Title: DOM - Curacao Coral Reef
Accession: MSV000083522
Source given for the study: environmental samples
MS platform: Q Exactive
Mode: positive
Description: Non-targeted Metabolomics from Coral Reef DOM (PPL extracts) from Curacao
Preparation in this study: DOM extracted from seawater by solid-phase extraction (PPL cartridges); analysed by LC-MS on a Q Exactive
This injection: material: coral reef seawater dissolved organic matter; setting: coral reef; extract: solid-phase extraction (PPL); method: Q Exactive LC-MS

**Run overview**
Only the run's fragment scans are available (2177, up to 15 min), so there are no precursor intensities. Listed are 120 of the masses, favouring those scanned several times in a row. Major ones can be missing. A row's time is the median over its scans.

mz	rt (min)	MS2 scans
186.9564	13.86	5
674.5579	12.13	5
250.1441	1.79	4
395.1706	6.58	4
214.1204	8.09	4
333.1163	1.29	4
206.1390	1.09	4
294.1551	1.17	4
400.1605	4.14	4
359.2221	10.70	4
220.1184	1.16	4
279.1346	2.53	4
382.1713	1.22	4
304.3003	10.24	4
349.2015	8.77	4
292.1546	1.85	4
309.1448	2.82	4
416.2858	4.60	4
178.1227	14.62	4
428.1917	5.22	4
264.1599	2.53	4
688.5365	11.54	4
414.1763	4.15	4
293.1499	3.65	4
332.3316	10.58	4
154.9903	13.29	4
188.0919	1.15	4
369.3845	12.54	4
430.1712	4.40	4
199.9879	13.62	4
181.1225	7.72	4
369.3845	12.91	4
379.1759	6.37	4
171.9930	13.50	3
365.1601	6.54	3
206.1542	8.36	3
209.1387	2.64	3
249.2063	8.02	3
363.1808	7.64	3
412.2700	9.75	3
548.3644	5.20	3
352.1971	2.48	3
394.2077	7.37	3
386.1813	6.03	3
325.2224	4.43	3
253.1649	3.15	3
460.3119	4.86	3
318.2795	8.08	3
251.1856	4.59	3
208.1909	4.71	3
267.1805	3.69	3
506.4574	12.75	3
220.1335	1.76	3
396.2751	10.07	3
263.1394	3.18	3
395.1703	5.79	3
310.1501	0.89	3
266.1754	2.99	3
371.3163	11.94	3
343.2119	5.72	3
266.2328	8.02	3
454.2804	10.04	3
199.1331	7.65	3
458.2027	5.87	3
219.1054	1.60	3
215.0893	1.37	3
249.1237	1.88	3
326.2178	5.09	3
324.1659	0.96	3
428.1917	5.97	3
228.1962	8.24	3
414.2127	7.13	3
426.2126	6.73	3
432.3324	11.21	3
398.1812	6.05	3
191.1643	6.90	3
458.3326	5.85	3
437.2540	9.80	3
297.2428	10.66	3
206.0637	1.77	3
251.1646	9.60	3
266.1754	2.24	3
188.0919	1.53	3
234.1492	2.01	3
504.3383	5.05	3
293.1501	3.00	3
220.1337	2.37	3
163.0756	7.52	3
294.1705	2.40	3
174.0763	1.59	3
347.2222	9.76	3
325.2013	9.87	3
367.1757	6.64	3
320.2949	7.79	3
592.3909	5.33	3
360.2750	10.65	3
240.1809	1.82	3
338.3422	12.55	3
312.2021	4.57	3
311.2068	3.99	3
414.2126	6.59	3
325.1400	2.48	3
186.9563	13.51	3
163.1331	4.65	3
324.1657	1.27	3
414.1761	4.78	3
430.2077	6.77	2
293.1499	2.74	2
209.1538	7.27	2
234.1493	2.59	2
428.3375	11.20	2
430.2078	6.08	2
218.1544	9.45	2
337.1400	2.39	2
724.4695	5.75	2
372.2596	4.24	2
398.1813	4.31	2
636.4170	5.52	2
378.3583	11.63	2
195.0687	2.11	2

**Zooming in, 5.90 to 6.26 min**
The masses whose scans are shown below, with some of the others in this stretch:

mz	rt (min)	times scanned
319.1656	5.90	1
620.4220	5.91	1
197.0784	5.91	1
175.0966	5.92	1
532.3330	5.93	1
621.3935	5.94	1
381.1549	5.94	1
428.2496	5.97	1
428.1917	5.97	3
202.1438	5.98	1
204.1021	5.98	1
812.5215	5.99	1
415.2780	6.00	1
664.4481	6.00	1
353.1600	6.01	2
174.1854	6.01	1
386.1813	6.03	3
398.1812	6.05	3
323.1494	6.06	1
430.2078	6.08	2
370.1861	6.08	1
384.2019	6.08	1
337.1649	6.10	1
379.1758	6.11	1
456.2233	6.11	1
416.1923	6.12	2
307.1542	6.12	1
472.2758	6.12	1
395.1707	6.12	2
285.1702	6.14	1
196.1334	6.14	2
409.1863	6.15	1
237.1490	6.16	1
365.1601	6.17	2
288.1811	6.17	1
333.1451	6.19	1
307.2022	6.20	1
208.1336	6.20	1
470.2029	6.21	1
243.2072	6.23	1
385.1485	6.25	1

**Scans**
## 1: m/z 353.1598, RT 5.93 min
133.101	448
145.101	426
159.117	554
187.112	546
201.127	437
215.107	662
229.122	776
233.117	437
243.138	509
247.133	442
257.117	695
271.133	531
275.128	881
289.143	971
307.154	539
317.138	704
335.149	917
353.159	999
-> Likely formula C18H24O7 ([M+H]+, ion C18H25O7+).

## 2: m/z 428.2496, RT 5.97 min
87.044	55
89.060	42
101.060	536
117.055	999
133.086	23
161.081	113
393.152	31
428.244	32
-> Assigned ions: 161.081 C7H13O4+, 117.055 C5H9O3+, 101.060 C5H9O2+. Likely formula C18H34O10 ([M+NH4]+, ion C18H38NO10+).
Structure candidates for C18H34O10 [M+NH4]+, most likely first: COC(=O)COCCOCCOCCOCCOCCOCCOCC(C)=O (in silico), p=0.07; CCOC(=O)CCOCCOCCOCCOCCOCCOCC(=O)OC, p=0.06; other, p=0.87

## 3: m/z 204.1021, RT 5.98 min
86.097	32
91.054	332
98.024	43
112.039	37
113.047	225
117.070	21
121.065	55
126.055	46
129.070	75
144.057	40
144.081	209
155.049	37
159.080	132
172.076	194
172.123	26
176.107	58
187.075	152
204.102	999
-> Ion formula C12H14NO2+; adduct and structure open.

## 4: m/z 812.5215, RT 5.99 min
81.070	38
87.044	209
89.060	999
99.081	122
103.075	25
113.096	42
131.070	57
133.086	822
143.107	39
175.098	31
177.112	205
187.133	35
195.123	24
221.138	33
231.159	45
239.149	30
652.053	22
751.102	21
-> Fragments: 177.112 C8H17O4+, 133.086 C6H13O3+, 131.070 C6H11O3+, 99.081 C6H11O+, 89.060 C4H9O2+, 87.044 C4H7O2+. Likely formula C36H74O18 ([M+NH4]+, ion C36H78NO18+). Class: Organooxygen compounds.

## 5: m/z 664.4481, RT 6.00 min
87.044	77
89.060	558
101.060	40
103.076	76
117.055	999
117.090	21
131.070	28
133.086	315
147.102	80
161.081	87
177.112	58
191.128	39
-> Fragments: 117.055 C5H9O3+, 89.060 C4H9O2+. Likely formula C30H62O14 ([M+NH4]+, ion C30H66NO14+).

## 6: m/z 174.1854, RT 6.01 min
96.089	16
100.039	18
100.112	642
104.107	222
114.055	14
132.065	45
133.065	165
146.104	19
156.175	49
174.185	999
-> Likely formula C10H23NO ([M+H]+, ion C10H24NO+).
Structure candidates for C10H23NO [M+H]+, most likely first: N,N-bis(3-methylbutyl)hydroxylamine, CC(C)CCN(O)CCC(C)C, p=0.09; N,N-dipentylhydroxylamine, CCCCCN(O)CCCCC, p=0.04; other, p=0.87

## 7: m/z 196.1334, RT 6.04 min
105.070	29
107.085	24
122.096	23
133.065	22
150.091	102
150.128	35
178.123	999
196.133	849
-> Ion formula C11H18NO2+; adduct and structure open.

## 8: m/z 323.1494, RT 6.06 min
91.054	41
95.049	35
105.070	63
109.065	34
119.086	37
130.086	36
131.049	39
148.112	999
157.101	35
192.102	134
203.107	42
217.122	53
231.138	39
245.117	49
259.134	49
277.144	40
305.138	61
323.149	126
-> Likely formula C17H22O6 ([M+H]+, ion C17H23O6+). Some main peaks are unassigned, so the spectrum may be mixed.

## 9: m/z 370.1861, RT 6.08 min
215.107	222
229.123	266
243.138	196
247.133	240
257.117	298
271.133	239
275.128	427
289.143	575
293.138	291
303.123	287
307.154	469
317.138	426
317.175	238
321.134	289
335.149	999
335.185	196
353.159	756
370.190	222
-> Elutes with scan 1, and the two masses fit one molecule, C18H24O7, as [M+H]+ there and [M+NH4]+ here. That would make the ion C18H28NO7+.

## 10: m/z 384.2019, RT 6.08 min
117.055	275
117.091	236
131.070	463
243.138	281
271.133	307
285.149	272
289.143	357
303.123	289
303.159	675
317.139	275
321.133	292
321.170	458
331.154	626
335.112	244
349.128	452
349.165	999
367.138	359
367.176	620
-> Likely formula C19H26O7 ([M+NH4]+, ion C19H30NO7+).

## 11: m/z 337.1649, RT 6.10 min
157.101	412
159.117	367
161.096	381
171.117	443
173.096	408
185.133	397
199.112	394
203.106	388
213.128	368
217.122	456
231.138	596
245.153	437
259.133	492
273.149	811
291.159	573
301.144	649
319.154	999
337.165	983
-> Ion formula C18H25O6+; adduct and structure open.

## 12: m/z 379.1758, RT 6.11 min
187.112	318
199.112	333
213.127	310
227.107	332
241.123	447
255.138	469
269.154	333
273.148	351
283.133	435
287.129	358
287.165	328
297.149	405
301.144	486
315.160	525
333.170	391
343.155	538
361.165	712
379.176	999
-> Ion formula C20H27O7+; adduct and structure open.

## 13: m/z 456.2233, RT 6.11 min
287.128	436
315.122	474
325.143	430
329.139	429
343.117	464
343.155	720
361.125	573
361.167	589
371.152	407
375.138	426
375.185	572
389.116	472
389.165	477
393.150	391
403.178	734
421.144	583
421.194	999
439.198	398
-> Ion formula C22H34NO9+; adduct and structure open. A better scan would help confirm this.

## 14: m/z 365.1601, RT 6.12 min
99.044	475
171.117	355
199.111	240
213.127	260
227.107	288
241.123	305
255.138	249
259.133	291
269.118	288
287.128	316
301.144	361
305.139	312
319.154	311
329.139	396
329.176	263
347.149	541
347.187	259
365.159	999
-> Ion formula C19H25O7+; adduct and structure open.

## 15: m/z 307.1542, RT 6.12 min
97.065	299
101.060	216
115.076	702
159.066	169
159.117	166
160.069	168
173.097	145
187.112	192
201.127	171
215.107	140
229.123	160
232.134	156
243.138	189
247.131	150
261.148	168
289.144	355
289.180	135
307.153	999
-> Ion formula C17H23O5+; adduct and structure open.

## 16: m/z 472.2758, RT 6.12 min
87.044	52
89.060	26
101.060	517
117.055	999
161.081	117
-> Likely formula C20H38O11 ([M+NH4]+, ion C20H42NO11+).
Structure candidates for C20H38O11 [M+NH4]+, most likely first: CCOC(=O)CCOCCOCCOCCOCCOCCOCCOCC(=O)OC, p=0.12; COC(=O)COCCOCCOCCOCCOCCOCCOCCOCC(C)=O (in silico), p=0.05; COC(=O)CCCOCCOCCOCCOCCOCCOCCOCC(=O)OC (in silico), p=0.03; other, p=0.80

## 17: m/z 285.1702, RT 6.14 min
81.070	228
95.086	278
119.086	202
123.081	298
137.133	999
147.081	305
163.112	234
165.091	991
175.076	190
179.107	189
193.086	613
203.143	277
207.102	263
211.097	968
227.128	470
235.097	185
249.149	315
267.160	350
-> Assigned product ions: 211.097 C11H15O4+, 165.091 C10H13O2+, 137.133 C10H17+. Likely formula C15H24O5 ([M+H]+, ion C15H25O5+).

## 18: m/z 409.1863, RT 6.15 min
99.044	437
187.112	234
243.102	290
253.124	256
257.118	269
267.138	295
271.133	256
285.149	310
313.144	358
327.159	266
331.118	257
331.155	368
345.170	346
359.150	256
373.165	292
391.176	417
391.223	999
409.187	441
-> Fragments: 391.176 C21H27O7+, 99.044 C5H7O2+. Likely formula C21H28O8 ([M+H]+, ion C21H29O8+).

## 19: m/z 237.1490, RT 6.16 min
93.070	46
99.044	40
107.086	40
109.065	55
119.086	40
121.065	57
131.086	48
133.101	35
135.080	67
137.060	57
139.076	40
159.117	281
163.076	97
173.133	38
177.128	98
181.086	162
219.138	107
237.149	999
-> Likely formula C14H20O3 ([M+H]+, ion C14H21O3+).

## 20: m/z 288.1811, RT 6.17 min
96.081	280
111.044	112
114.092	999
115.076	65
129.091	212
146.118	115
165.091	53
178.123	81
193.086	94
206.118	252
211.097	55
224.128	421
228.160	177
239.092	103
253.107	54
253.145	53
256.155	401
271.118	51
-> Ion formula C14H26NO5+; adduct and structure open.

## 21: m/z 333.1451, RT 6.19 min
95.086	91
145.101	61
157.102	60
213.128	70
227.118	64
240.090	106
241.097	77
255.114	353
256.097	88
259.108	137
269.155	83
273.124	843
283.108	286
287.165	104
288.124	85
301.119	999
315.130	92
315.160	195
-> Likely formula C17H20N2O5 ([M+H]+, ion C17H21N2O5+).

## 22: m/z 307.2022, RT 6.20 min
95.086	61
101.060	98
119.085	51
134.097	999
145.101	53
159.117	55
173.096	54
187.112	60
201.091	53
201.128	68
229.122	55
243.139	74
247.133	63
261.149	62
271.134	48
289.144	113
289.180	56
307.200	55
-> Tentative composition C17H27N2O3+.

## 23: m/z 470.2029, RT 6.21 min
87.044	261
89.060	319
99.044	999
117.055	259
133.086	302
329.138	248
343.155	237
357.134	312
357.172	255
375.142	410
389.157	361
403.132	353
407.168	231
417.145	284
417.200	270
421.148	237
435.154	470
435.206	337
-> Assigned product ions: 99.044 C5H7O2+, 89.060 C4H9O2+. Ion formula C22H32NO10+; adduct and structure open.

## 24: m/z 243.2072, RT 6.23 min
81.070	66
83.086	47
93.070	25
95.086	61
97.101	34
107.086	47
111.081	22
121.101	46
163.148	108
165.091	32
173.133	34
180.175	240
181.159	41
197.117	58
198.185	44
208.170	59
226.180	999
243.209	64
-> Fragment formulas: 226.180 C13H24NO2+, 180.175 C12H22N+. Likely formula C13H26N2O2 ([M+H]+, ion C13H27N2O2+). Class: Fatty Acyls.
Structure candidates for C13H26N2O2 [M+H]+, most likely first: tridecanediamide, NC(=O)CCCCCCCCCCCC(N)=O, p=0.39; other, p=0.61

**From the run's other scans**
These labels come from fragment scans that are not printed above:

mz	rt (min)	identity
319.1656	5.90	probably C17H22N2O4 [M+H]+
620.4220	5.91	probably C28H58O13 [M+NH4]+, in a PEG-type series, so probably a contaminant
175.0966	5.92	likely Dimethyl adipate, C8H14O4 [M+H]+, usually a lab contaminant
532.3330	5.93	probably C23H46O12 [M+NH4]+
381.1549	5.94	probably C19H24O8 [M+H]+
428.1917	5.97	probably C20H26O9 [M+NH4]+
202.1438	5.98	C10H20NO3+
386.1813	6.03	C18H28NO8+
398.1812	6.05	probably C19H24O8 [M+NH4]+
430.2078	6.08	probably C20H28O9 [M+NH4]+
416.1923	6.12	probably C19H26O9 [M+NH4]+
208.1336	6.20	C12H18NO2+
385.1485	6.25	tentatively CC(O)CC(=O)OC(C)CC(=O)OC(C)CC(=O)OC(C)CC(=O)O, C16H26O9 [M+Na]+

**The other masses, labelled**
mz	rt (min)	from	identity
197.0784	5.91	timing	probably [M+Na]+ of the molecule that gives 175.0966 (likely Dimethyl adipate), usually a lab contaminant
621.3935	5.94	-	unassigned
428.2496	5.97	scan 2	probably C18H34O10 [M+NH4]+, in a PEG-type series, so probably a contaminant
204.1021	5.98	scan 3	C12H14NO2+
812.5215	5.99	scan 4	probably C36H74O18 [M+NH4]+, in a PEG-type series, so probably a contaminant
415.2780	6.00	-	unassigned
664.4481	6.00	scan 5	probably C30H62O14 [M+NH4]+, in a PEG-type series, so probably a contaminant
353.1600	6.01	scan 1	probably C18H24O7 [M+H]+
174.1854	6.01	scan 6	probably C10H23NO [M+H]+
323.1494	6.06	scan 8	probably C17H22O6 [M+H]+ (the spectrum may be mixed)
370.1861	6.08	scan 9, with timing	probably [M+NH4]+ of the molecule that gives 353.1600 (C18H24O7)
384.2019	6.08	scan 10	probably C19H26O7 [M+NH4]+
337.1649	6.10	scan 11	C18H25O6+
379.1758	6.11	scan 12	C20H27O7+
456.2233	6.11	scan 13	probably C22H34NO9+
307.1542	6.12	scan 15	C17H23O5+
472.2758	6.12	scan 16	probably C20H38O11 [M+NH4]+, in a PEG-type series, so probably a contaminant
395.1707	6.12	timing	probably [M+H-H2O]+ of the molecule that gives 430.2078 (C20H28O9)
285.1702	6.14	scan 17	probably C15H24O5 [M+H]+
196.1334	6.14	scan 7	C11H18NO2+
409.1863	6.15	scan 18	probably C21H28O8 [M+H]+
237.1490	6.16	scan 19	probably C14H20O3 [M+H]+
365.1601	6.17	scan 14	C19H25O7+
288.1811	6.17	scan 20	C14H26NO5+
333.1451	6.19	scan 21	probably C17H20N2O5 [M+H]+
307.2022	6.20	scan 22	tentatively C17H27N2O3+
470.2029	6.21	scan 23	C22H32NO10+
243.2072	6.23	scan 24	probably C13H26N2O2 [M+H]+

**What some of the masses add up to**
- At 5.92 min, 2 masses probably come from one molecule, likely Dimethyl adipate (C8H14O4), usually a lab contaminant: 175.0966 [M+H]+ and 197.0784 [M+Na]+.
- At 6.01 min, 2 masses probably come from one molecule, C18H24O7: 353.1600 [M+H]+ and 370.1861 [M+NH4]+.
- At 6.08 min, 2 masses probably come from one molecule, C20H28O9: 430.2078 [M+NH4]+ and 395.1707 [M+H-H2O]+.